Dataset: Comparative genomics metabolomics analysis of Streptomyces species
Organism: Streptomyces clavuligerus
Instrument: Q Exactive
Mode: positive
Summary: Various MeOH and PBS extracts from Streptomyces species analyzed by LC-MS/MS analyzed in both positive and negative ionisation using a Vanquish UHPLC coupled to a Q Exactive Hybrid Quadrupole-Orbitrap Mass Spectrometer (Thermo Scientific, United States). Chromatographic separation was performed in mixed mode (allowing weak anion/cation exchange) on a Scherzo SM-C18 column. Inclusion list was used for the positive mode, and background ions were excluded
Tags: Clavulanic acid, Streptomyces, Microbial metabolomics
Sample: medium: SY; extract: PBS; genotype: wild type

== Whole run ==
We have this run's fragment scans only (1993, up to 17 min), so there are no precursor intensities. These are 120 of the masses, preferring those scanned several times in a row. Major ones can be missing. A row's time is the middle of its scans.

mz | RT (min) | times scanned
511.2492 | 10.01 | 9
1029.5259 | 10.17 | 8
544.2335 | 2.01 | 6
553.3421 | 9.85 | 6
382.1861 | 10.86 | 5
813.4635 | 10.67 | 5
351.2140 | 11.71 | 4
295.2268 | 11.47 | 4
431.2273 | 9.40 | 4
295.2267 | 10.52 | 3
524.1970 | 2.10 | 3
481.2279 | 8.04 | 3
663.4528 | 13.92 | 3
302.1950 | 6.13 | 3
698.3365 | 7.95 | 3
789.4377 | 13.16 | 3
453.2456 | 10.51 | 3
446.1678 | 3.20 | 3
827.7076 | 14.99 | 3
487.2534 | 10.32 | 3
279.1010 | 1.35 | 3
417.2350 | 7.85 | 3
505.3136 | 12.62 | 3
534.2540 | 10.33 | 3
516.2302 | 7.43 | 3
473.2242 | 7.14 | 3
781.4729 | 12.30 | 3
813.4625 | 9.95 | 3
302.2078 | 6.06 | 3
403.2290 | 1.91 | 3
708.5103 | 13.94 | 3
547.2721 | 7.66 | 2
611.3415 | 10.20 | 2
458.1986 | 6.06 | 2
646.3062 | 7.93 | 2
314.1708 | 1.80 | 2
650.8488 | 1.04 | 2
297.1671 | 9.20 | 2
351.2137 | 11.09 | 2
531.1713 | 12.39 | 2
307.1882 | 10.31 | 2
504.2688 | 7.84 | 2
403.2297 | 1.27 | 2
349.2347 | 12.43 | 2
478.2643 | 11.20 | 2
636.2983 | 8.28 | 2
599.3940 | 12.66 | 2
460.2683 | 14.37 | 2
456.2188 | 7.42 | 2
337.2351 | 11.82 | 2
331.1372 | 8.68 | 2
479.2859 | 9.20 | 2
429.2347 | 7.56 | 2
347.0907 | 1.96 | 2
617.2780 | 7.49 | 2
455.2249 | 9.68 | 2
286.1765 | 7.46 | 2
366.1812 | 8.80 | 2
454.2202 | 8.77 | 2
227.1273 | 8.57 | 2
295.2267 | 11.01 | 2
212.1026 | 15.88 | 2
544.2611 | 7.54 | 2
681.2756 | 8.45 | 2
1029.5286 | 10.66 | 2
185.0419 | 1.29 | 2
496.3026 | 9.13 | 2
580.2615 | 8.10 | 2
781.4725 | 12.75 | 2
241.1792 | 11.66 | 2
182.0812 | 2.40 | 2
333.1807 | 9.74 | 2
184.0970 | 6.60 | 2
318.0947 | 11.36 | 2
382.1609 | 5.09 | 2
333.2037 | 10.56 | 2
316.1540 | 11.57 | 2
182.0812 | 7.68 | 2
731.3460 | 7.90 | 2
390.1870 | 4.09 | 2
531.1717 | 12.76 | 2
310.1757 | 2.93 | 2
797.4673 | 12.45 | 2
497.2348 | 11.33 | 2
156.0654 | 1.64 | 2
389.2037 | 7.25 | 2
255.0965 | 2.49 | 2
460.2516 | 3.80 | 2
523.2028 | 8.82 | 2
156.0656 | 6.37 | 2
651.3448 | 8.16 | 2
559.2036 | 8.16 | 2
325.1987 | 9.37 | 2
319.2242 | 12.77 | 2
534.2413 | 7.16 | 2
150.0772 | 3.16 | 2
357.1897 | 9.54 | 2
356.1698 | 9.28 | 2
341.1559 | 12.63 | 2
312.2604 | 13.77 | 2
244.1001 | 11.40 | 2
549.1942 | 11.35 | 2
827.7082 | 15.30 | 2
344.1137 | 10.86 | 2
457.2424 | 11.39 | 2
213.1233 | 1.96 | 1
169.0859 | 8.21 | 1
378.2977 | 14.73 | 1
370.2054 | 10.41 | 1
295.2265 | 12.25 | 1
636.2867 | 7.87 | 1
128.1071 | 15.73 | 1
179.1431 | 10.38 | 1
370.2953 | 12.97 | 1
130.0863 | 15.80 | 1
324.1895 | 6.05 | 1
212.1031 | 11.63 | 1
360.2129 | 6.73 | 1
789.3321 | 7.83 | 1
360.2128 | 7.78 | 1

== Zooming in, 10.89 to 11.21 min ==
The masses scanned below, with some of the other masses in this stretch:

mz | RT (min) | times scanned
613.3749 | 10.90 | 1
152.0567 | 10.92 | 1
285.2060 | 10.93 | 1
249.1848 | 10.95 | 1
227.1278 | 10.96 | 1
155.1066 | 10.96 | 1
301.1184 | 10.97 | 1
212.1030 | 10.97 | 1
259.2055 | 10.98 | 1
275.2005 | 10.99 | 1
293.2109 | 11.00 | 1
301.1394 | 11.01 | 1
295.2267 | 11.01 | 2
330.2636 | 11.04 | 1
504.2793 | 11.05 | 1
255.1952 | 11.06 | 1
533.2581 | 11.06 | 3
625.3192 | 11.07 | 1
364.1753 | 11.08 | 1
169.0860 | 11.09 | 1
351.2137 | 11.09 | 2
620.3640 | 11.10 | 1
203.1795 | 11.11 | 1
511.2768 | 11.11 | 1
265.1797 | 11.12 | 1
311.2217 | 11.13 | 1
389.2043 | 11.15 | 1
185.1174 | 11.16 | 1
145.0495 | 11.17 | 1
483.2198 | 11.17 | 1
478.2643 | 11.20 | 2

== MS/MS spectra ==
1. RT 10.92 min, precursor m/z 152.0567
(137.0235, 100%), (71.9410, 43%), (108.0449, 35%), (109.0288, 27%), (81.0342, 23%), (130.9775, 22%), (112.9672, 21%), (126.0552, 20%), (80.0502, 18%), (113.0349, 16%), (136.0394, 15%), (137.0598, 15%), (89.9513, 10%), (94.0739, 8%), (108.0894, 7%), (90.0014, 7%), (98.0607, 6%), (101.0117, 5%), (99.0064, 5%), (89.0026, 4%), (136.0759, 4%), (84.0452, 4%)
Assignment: Best ion formula, uncertain: C5H6N5O+. This spectrum alone may not be enough to confirm it. Much of the strong signal is not assigned to this ion.

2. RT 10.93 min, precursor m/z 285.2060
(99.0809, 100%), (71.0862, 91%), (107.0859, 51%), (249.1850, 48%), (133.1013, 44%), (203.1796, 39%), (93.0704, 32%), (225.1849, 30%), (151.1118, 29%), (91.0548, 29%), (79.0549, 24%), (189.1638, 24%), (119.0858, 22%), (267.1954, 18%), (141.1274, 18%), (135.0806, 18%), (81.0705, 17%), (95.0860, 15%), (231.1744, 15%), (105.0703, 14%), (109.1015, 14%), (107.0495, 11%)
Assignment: The ion is C16H29O4+. Estimated probability 0.99.
Fragment ions:
267.1954: C16H27O3+ loss of H2O
249.1850: C16H25O2+ loss of 2 H2O
231.1744: C16H23O+ loss of 3 H2O
225.1849: C14H25O2+ loss of C2H4O2
203.1796: C15H23+
189.1638: C14H21+
151.1118: C10H15O+
141.1274: C9H17O+
135.0806: C9H11O+
133.1013: C10H13+
119.0858: C9H11+
109.1015: C8H13+
107.0859: C8H11+
107.0495: C7H7O+
105.0703: C8H9+
99.0809: C6H11O+
95.0860: C7H11+
93.0704: C7H9+
91.0548: C7H7+
81.0705: C6H9+
79.0549: C6H7+
71.0862: C5H11+

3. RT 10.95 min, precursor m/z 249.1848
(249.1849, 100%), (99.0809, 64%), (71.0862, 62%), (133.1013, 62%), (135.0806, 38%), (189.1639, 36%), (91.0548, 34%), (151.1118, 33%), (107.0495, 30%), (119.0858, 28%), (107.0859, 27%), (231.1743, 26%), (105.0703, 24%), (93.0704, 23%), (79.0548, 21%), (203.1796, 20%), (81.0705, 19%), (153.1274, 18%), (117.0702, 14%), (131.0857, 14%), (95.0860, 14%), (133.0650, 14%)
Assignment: The ion is C16H25O2+. Estimated probability 0.99.
Fragment ions:
249.1849: C16H25O2+ precursor
231.1743: C16H23O+ loss of H2O
203.1796: C15H23+ loss of CH2O2
189.1639: C14H21+ loss of C2H4O2
153.1274: C10H17O+ loss of C6H8O
151.1118: C10H15O+ loss of C6H10O
135.0806: C9H11O+
133.1013: C10H13+
133.0650: C9H9O+
131.0857: C10H11+
119.0858: C9H11+
117.0702: C9H9+
107.0859: C8H11+
107.0495: C7H7O+
105.0703: C8H9+
99.0809: C6H11O+
95.0860: C7H11+
93.0704: C7H9+
91.0548: C7H7+
81.0705: C6H9+
79.0548: C6H7+
71.0862: C5H11+

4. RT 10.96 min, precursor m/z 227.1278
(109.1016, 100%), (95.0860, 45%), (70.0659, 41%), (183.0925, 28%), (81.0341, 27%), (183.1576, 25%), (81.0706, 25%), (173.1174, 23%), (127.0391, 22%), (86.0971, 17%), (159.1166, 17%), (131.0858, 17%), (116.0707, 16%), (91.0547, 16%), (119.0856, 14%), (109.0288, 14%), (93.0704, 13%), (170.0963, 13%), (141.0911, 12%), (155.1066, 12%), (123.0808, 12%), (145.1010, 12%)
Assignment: Precursor loses C5H8O4 to 95.0860, C6H10O4 to 81.0706. Low-mass fragments fit 173.1174 C9H17O3+, 170.0963 C12H12N+, 155.1066 C9H15O2+, 141.0911 C8H13O2+, 127.0391 C6H7O3+, 123.0808 C8H11O+, 119.0856 C9H11+, 109.1016 C8H13+, 109.0288 C6H5O2+, 95.0860 C7H11+, 93.0704 C7H9+, 91.0547 C7H7+, 86.0971 C5H12N+, 81.0706 C6H9+, 81.0341 C5H5O+. Formula: undetermined. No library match.

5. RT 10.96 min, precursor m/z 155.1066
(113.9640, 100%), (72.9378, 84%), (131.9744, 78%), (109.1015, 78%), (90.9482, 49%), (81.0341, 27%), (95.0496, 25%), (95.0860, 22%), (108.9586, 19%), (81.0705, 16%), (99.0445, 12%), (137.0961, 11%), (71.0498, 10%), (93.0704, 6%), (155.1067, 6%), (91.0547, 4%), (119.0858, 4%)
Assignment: C9H15O2+; most likely C9H14O2 as [M+H]+. No structure assigned. Much of the strong signal is not assigned to this ion.

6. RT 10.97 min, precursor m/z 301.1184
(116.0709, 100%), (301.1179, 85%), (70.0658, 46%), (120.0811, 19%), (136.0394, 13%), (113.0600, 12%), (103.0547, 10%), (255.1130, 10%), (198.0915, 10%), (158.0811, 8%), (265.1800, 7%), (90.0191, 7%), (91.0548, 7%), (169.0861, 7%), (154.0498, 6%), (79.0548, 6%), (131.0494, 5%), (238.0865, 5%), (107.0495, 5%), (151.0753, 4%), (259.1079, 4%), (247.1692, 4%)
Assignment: C16H17N2O4+; most likely C16H16N2O4 as [M+H]+. No structure assigned. Estimated probability 0.95. Likely class: Carboxylic acids and derivatives.
Fragment ions:
301.1179: C16H17N2O4+ precursor
259.1079: C14H15N2O3+ loss of C2H2O
255.1130: C15H15N2O2+ loss of CH2O2
238.0865: C15H12NO2+ loss of CH5NO2
198.0915: C13H12NO+
169.0861: C9H13O3+
158.0811: C7H12NO3+
154.0498: C7H8NO3+
151.0753: C9H11O2+
136.0394: C7H6NO2+
131.0494: C9H7O+
120.0811: C8H10N+
116.0709: C5H10NO2+
113.0600: C6H9O2+
107.0495: C7H7O+
103.0547: C8H7+
91.0548: C7H7+
90.0191: C2H4NO3+
79.0548: C6H7+
70.0658: C4H8N+

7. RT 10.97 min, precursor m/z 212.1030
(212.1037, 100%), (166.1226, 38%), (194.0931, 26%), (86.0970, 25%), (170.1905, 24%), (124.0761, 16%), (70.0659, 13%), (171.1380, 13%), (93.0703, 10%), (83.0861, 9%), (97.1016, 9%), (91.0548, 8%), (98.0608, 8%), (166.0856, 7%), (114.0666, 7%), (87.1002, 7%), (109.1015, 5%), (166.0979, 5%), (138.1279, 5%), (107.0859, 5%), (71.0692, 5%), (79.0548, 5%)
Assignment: Best ion formula, uncertain: C9H14N3O3+. Estimated probability 0.81.
Fragment ions:
212.1037: C9H14N3O3+ precursor
194.0931: C9H12N3O2+ loss of H2O
166.0979: C8H12N3O+ loss of CH2O2
124.0761: C7H10NO+ loss of C2H4N2O2
114.0666: C4H8N3O+ loss of C5H6O2
109.1015: C8H13+
107.0859: C8H11+
98.0608: C5H8NO+
97.1016: C7H13+
93.0703: C7H9+
91.0548: C7H7+
86.0970: C5H12N+
83.0861: C6H11+
79.0548: C6H7+
70.0659: C4H8N+

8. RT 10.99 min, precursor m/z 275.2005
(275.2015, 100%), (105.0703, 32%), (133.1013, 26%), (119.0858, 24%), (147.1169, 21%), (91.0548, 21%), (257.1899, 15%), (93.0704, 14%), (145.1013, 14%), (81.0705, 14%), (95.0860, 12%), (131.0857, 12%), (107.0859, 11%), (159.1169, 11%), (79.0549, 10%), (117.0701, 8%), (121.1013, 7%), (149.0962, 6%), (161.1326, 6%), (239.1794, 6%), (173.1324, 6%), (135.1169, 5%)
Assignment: The ion is C18H27O2+. Estimated probability 1.00.
Fragment ions:
275.2015: C18H27O2+ precursor
257.1899: C18H25O+ loss of H2O
239.1794: C18H23+ loss of 2 H2O
173.1324: C13H17+
161.1326: C12H17+
159.1169: C12H15+
149.0962: C10H13O+
147.1169: C11H15+
145.1013: C11H13+
135.1169: C10H15+
133.1013: C10H13+
131.0857: C10H11+
121.1013: C9H13+
119.0858: C9H11+
117.0701: C9H9+
107.0859: C8H11+
105.0703: C8H9+
95.0860: C7H11+
93.0704: C7H9+
91.0548: C7H7+
81.0705: C6H9+
79.0549: C6H7+

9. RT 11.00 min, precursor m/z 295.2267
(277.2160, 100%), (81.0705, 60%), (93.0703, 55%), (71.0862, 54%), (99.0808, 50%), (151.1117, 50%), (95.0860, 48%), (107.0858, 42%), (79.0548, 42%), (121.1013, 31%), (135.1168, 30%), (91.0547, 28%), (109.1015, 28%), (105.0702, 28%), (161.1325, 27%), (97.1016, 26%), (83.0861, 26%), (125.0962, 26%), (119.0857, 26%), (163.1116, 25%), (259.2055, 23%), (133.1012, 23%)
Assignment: C18H31O3+; most likely C18H30O3 as [M+H]+. No structure assigned. Estimated probability 0.96.
Fragment ions:
277.2160: C18H29O2+ loss of H2O
259.2055: C18H27O+ loss of 2 H2O
163.1116: C11H15O+
161.1325: C12H17+
151.1117: C10H15O+
135.1168: C10H15+
133.1012: C10H13+
125.0962: C8H13O+
121.1013: C9H13+
119.0857: C9H11+
109.1015: C8H13+
107.0858: C8H11+
105.0702: C8H9+
99.0808: C6H11O+
97.1016: C7H13+
95.0860: C7H11+
93.0703: C7H9+
91.0547: C7H7+
83.0861: C6H11+
81.0705: C6H9+
79.0548: C6H7+
71.0862: C5H11+

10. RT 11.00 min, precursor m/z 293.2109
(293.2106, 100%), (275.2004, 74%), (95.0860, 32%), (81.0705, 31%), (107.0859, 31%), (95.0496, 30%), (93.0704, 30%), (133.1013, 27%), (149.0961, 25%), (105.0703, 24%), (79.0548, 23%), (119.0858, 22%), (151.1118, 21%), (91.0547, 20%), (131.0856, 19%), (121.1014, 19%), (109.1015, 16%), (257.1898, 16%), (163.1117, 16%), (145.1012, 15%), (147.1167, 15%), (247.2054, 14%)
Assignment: The ion is C18H29O3+. Estimated probability 1.00.
Fragment ions:
293.2106: C18H29O3+ precursor
275.2004: C18H27O2+ loss of H2O
257.1898: C18H25O+ loss of 2 H2O
247.2054: C17H27O+ loss of CH2O2
163.1117: C11H15O+
151.1118: C10H15O+
149.0961: C10H13O+
147.1167: C11H15+
145.1012: C11H13+
133.1013: C10H13+
131.0856: C10H11+
121.1014: C9H13+
119.0858: C9H11+
109.1015: C8H13+
107.0859: C8H11+
105.0703: C8H9+
95.0860: C7H11+
95.0496: C6H7O+
93.0704: C7H9+
91.0547: C7H7+
81.0705: C6H9+
79.0548: C6H7+

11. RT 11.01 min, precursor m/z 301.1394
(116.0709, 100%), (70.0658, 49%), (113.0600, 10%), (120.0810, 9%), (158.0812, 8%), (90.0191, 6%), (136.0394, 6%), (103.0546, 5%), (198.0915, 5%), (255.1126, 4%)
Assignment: C13H21N2O6+; most likely C13H20N2O6 as [M+H]+. No structure assigned. Estimated probability 0.94.
Fragment ions:
158.0812: C7H12NO3+
136.0394: C7H6NO2+
120.0810: C8H10N+
116.0709: C5H10NO2+
113.0600: C6H9O2+
103.0546: C8H7+
90.0191: C2H4NO3+
70.0658: C4H8N+
Chance of each structure for C13H20N2O6 [M+H]+:
CCC(C)C(NC(=O)C(=O)O)C(=O)N1CCCC1C(=O)O (in silico) (7%)
CC(C)CC(NC(=O)C(=O)O)C(=O)N1CCCC1C(=O)O (in silico) (4%)
something else (89%)

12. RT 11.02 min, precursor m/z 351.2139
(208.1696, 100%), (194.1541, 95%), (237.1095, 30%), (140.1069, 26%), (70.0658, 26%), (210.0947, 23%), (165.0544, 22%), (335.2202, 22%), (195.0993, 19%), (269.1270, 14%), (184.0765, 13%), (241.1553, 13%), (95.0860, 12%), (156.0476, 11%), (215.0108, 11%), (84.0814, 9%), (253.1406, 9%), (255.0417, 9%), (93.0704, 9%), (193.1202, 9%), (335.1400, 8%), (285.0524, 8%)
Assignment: Low-mass fragments fit 140.1069 C8H14NO+, 95.0860 C7H11+, 93.0704 C7H9+, 84.0814 C5H10N+. Formula: undetermined. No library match.

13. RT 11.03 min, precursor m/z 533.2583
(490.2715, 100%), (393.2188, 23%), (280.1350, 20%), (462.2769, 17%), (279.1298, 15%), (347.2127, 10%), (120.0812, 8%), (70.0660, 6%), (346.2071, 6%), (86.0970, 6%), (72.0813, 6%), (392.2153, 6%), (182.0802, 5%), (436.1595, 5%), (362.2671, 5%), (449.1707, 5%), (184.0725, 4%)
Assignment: Low-mass fragments fit 120.0812 C8H10N+, 86.0970 C5H12N+, 72.0813 C4H10N+. Formula: undetermined. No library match.

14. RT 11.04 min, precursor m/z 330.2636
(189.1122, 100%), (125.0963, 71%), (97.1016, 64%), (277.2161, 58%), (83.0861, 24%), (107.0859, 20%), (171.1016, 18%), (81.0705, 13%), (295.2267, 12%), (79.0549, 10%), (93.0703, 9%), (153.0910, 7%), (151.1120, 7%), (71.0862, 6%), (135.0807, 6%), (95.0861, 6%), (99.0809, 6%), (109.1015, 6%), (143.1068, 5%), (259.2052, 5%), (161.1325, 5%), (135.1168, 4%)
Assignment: The ion is C18H36NO4+. Estimated probability 1.00.
Fragment ions:
295.2267: C18H31O3+ loss of H2O + NH3
277.2161: C18H29O2+ loss of 2 H2O + NH3
189.1122: C9H17O4+
171.1016: C9H15O3+
161.1325: C12H17+
153.0910: C9H13O2+
151.1120: C10H15O+
143.1068: C8H15O2+
135.1168: C10H15+
135.0807: C9H11O+
125.0963: C8H13O+
109.1015: C8H13+
107.0859: C8H11+
99.0809: C6H11O+
97.1016: C7H13+
95.0861: C7H11+
93.0703: C7H9+
83.0861: C6H11+
81.0705: C6H9+
79.0549: C6H7+
71.0862: C5H11+

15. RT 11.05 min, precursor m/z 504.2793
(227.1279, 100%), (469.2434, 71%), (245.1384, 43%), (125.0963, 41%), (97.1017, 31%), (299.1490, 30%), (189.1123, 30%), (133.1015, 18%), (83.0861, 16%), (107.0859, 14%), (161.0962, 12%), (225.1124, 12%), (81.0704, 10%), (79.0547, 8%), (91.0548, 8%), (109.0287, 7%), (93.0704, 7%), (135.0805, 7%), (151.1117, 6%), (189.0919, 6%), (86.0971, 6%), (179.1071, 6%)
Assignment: Precursor loses H2O + NH3 to 469.2434. Low-mass fragments fit 151.1117 C10H15O+, 135.0805 C9H11O+, 133.1015 C10H13+, 125.0963 C8H13O+, 109.0287 C6H5O2+, 107.0859 C8H11+, 97.1017 C7H13+, 93.0704 C7H9+, 91.0548 C7H7+, 86.0971 C5H12N+, 83.0861 C6H11+, 81.0704 C6H9+, 79.0547 C6H7+. Ranked ion formulas (unconfirmed): C24H42NO10+, score 0.42. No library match.

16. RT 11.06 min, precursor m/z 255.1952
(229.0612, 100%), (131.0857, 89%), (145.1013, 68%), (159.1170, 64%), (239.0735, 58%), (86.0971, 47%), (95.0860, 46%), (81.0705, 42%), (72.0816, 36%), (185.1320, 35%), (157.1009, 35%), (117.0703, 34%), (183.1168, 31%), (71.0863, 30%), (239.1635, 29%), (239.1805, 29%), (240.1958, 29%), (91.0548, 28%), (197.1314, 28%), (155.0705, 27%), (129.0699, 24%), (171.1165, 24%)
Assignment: Low-mass fragments fit 155.0705 C8H11O3+, 95.0860 C7H11+, 81.0705 C6H9+. Formula: undetermined. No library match.

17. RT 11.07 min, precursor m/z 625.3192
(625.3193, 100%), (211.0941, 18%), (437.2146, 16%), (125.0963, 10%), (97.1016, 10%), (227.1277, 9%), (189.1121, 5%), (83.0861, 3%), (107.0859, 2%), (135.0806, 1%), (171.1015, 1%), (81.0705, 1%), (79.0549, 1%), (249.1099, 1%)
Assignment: Best ion formula, uncertain: C30H50NaO12+.
Fragment ions:
625.3193: C30H50NaO12+ precursor
437.2146: C21H34NaO8+
249.1099: C12H18NaO4+
227.1277: C12H19O4+
211.0941: C9H16NaO4+
189.1121: C9H17O4+
171.1015: C9H15O3+
135.0806: C9H11O+
125.0963: C8H13O+
107.0859: C8H11+
97.1016: C7H13+
83.0861: C6H11+
81.0705: C6H9+
79.0549: C6H7+

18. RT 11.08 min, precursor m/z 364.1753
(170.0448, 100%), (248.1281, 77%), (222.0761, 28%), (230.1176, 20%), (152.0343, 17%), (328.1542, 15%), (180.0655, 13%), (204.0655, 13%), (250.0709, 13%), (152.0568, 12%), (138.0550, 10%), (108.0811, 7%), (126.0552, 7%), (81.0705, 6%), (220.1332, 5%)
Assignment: C19H26NO6+; most likely C19H25NO6 as [M+H]+. No structure assigned. Estimated probability 0.96.
Fragment ions:
328.1542: C19H22NO4+ loss of 2 H2O
250.0709: C12H12NO5+
248.1281: C14H18NO3+
230.1176: C14H16NO2+
222.0761: C11H12NO4+
220.1332: C13H18NO2+
204.0655: C11H10NO3+
180.0655: C9H10NO3+
170.0448: C7H8NO4+
152.0343: C7H6NO3+
138.0550: C7H8NO2+
126.0552: C6H8NO2+
108.0811: C7H10N+
81.0705: C6H9+

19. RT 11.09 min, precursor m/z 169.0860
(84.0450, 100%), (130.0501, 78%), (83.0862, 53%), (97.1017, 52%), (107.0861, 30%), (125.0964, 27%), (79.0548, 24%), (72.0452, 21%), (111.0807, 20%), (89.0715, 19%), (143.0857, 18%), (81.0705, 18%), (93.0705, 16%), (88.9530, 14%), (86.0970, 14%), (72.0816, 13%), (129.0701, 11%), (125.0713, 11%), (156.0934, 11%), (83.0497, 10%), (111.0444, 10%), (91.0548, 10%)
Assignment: Precursor loses CO2 to 125.0964, C3H2O3 to 83.0862. Low-mass fragments fit 125.0964 C8H13O+, 125.0713 C6H9N2O+, 111.0807 C7H11O+, 111.0444 C6H7O2+, 107.0861 C8H11+, 97.1017 C7H13+, 93.0705 C7H9+, 91.0548 C7H7+, 89.0715 C3H9N2O+, 83.0862 C6H11+, 83.0497 C5H7O+, 81.0705 C6H9+, 79.0548 C6H7+. Formula: undetermined. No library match.

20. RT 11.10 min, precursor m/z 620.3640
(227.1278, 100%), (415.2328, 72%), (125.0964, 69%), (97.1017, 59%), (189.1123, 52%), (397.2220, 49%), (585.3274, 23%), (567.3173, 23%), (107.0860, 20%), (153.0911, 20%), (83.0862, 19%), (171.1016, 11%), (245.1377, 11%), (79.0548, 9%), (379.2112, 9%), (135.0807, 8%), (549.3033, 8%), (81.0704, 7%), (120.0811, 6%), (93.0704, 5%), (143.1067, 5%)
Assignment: Best ion formula, uncertain: C30H54NO12+.
Fragment ions:
585.3274: C30H49O11+ loss of H2O + NH3
567.3173: C30H47O10+ loss of 2 H2O + NH3
415.2328: C21H35O8+
397.2220: C21H33O7+
227.1278: C12H19O4+
189.1123: C9H17O4+
171.1016: C9H15O3+
153.0911: C9H13O2+
143.1067: C8H15O2+
135.0807: C9H11O+
125.0964: C8H13O+
107.0860: C8H11+
97.1017: C7H13+
93.0704: C7H9+
83.0862: C6H11+
81.0704: C6H9+
79.0548: C6H7+

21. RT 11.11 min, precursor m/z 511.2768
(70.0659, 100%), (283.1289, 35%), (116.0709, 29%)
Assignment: C24H39N4O8+; most likely C24H38N4O8 as [M+H]+. No structure assigned. A better scan would help confirm this. Estimated probability 0.81.
Fragment ions:
283.1289: C13H19N2O5+
116.0709: C5H10NO2+
70.0659: C4H8N+

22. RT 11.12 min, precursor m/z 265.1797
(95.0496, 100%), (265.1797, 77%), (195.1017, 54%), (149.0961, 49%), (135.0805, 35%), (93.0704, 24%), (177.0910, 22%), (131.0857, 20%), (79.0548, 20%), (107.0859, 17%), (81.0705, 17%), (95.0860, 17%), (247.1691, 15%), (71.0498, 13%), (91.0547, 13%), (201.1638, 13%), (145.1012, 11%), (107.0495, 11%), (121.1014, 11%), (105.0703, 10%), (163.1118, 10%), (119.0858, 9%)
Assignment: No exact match. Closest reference: FA 18:3;O2 ([M+H-H2O]+ 293.2111), shifted by -28.0313 (-C2H4). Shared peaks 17, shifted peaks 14. That gives C16H25O3+. The link is tentative.
Fragment ions:
265.1797: C16H25O3+ precursor
247.1691: C16H23O2+ loss of H2O
195.1017: C11H15O3+ loss of C5H10
177.0910: C11H13O2+ loss of C5H12O
163.1118: C11H15O+
149.0961: C10H13O+
145.1012: C11H13+
135.0805: C9H11O+
131.0857: C10H11+
121.1014: C9H13+
119.0858: C9H11+
107.0859: C8H11+
107.0495: C7H7O+
105.0703: C8H9+
95.0860: C7H11+
95.0496: C6H7O+
93.0704: C7H9+
91.0547: C7H7+
81.0705: C6H9+
79.0548: C6H7+
71.0498: C4H7O+

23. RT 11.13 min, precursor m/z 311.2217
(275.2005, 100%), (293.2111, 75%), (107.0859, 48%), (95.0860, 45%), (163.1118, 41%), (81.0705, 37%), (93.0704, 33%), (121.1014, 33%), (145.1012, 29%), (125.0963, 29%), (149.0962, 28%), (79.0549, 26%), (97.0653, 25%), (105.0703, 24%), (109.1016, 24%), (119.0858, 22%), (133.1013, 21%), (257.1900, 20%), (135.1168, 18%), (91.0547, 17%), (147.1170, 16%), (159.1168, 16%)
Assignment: The ion is C18H31O4+. Estimated probability 1.00.
Fragment ions:
293.2111: C18H29O3+ loss of H2O
275.2005: C18H27O2+ loss of 2 H2O
257.1900: C18H25O+ loss of 3 H2O
163.1118: C11H15O+
159.1168: C12H15+
149.0962: C10H13O+
147.1170: C11H15+
145.1012: C11H13+
135.1168: C10H15+
133.1013: C10H13+
125.0963: C8H13O+
121.1014: C9H13+
119.0858: C9H11+
109.1016: C8H13+
107.0859: C8H11+
105.0703: C8H9+
97.0653: C6H9O+
95.0860: C7H11+
93.0704: C7H9+
91.0547: C7H7+
81.0705: C6H9+
79.0549: C6H7+

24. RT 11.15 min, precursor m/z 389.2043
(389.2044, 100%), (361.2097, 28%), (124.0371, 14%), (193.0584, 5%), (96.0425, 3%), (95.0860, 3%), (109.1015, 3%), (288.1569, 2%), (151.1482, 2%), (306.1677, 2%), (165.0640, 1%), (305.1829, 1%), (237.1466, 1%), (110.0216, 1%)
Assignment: Best ion formula, uncertain: C19H30N2NaO5+. Estimated probability 0.51.
Fragment ions:
389.2044: C19H30N2NaO5+ precursor
361.2097: C18H30N2NaO4+ loss of CO
306.1677: C15H25NNaO4+ loss of C4H5NO
288.1569: C15H23NNaO3+
237.1466: C12H22NaO3+
193.0584: C7H10N2NaO3+
165.0640: C6H10N2NaO2+
151.1482: C11H19+
124.0371: C4H7NNaO2+
110.0216: C3H5NNaO2+
109.1015: C8H13+
96.0425: C3H7NNaO+
95.0860: C7H11+

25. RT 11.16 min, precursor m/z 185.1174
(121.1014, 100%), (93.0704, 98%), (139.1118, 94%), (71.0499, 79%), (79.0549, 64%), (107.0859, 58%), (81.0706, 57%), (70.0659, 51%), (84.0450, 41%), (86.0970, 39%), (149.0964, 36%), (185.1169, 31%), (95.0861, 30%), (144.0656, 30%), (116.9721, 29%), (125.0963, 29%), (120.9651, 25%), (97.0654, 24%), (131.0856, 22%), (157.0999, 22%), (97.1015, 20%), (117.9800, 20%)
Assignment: Precursor loses 2 H2O to 149.0964, CH2O2 to 139.1118, C2H4O2 to 125.0963, CH2O2 + H2O to 121.1014. Low-mass fragments fit 139.1118 C9H15O+, 125.0963 C8H13O+, 121.1014 C9H13+, 107.0859 C8H11+, 97.1015 C7H13+, 97.0654 C6H9O+, 95.0861 C7H11+, 93.0704 C7H9+, 81.0706 C6H9+, 79.0549 C6H7+. Formula: undetermined. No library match.

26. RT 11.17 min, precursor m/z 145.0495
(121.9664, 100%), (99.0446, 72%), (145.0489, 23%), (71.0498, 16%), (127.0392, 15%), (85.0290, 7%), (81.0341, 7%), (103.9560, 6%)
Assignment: The ion is C6H9O4+. Estimated probability 1.00.
Fragment ions:
145.0489: C6H9O4+ precursor
127.0392: C6H7O3+ loss of H2O
99.0446: C5H7O2+ loss of CH2O2
85.0290: C4H5O2+ loss of C2H4O2
81.0341: C5H5O+ loss of CH2O2 + H2O
71.0498: C4H7O+ loss of C2H2O3

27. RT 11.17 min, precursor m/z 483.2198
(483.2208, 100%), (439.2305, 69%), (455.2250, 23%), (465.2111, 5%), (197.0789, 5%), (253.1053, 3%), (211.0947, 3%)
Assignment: Precursor loses CO to 455.2250, CO2 to 439.2305. Ranked ion formulas (unconfirmed): C22H36NaO10+, score 0.48. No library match.

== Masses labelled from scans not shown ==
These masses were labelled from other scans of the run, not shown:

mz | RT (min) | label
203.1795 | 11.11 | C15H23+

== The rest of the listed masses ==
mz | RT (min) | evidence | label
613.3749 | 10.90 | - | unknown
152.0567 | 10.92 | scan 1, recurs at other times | tentatively C5H6N5O+ (the spectrum may be mixed) (perhaps background, or a peak's tail)
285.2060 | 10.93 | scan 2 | C16H29O4+
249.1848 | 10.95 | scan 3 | C16H25O2+
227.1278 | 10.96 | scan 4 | unknown
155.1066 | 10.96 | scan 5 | probably C9H14O2 [M+H]+ (the spectrum may be mixed)
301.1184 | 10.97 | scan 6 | probably C16H16N2O4 [M+H]+
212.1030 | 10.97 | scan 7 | tentatively C9H14N3O3+
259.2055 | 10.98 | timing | probably [M+H-2H2O]+ of the molecule that gives 295.2267 (C18H30O3)
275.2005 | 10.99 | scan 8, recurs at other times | C18H27O2+ (perhaps background, or a peak's tail)
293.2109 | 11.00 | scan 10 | C18H29O3+
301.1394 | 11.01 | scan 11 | probably C13H20N2O6 [M+H]+
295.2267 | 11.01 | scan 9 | probably C18H30O3 [M+H]+
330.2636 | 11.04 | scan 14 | C18H36NO4+
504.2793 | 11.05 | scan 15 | unknown
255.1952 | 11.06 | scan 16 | unknown
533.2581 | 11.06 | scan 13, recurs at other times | unknown (perhaps background, or a peak's tail)
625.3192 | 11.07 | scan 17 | tentatively C30H50NaO12+
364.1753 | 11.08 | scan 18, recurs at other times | probably C19H25NO6 [M+H]+ (perhaps background, or a peak's tail)
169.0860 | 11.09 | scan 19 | unknown
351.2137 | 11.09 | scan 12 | unknown
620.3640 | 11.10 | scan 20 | tentatively C30H54NO12+
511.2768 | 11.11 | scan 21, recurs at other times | probably C24H38N4O8 [M+H]+ (perhaps background, or a peak's tail)
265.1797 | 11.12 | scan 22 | C16H25O3+
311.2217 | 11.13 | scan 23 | C18H31O4+
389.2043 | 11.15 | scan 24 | tentatively C19H30N2NaO5+
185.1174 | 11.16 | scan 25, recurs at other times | unknown (perhaps background, or a peak's tail)
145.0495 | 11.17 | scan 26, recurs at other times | C6H9O4+ (perhaps background, or a peak's tail)
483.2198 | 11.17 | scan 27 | unknown
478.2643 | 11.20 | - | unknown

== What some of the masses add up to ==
- At 11.01 min, 2 masses probably come from one molecule, C18H30O3: 295.2267 [M+H]+ and 259.2055 [M+H-2H2O]+.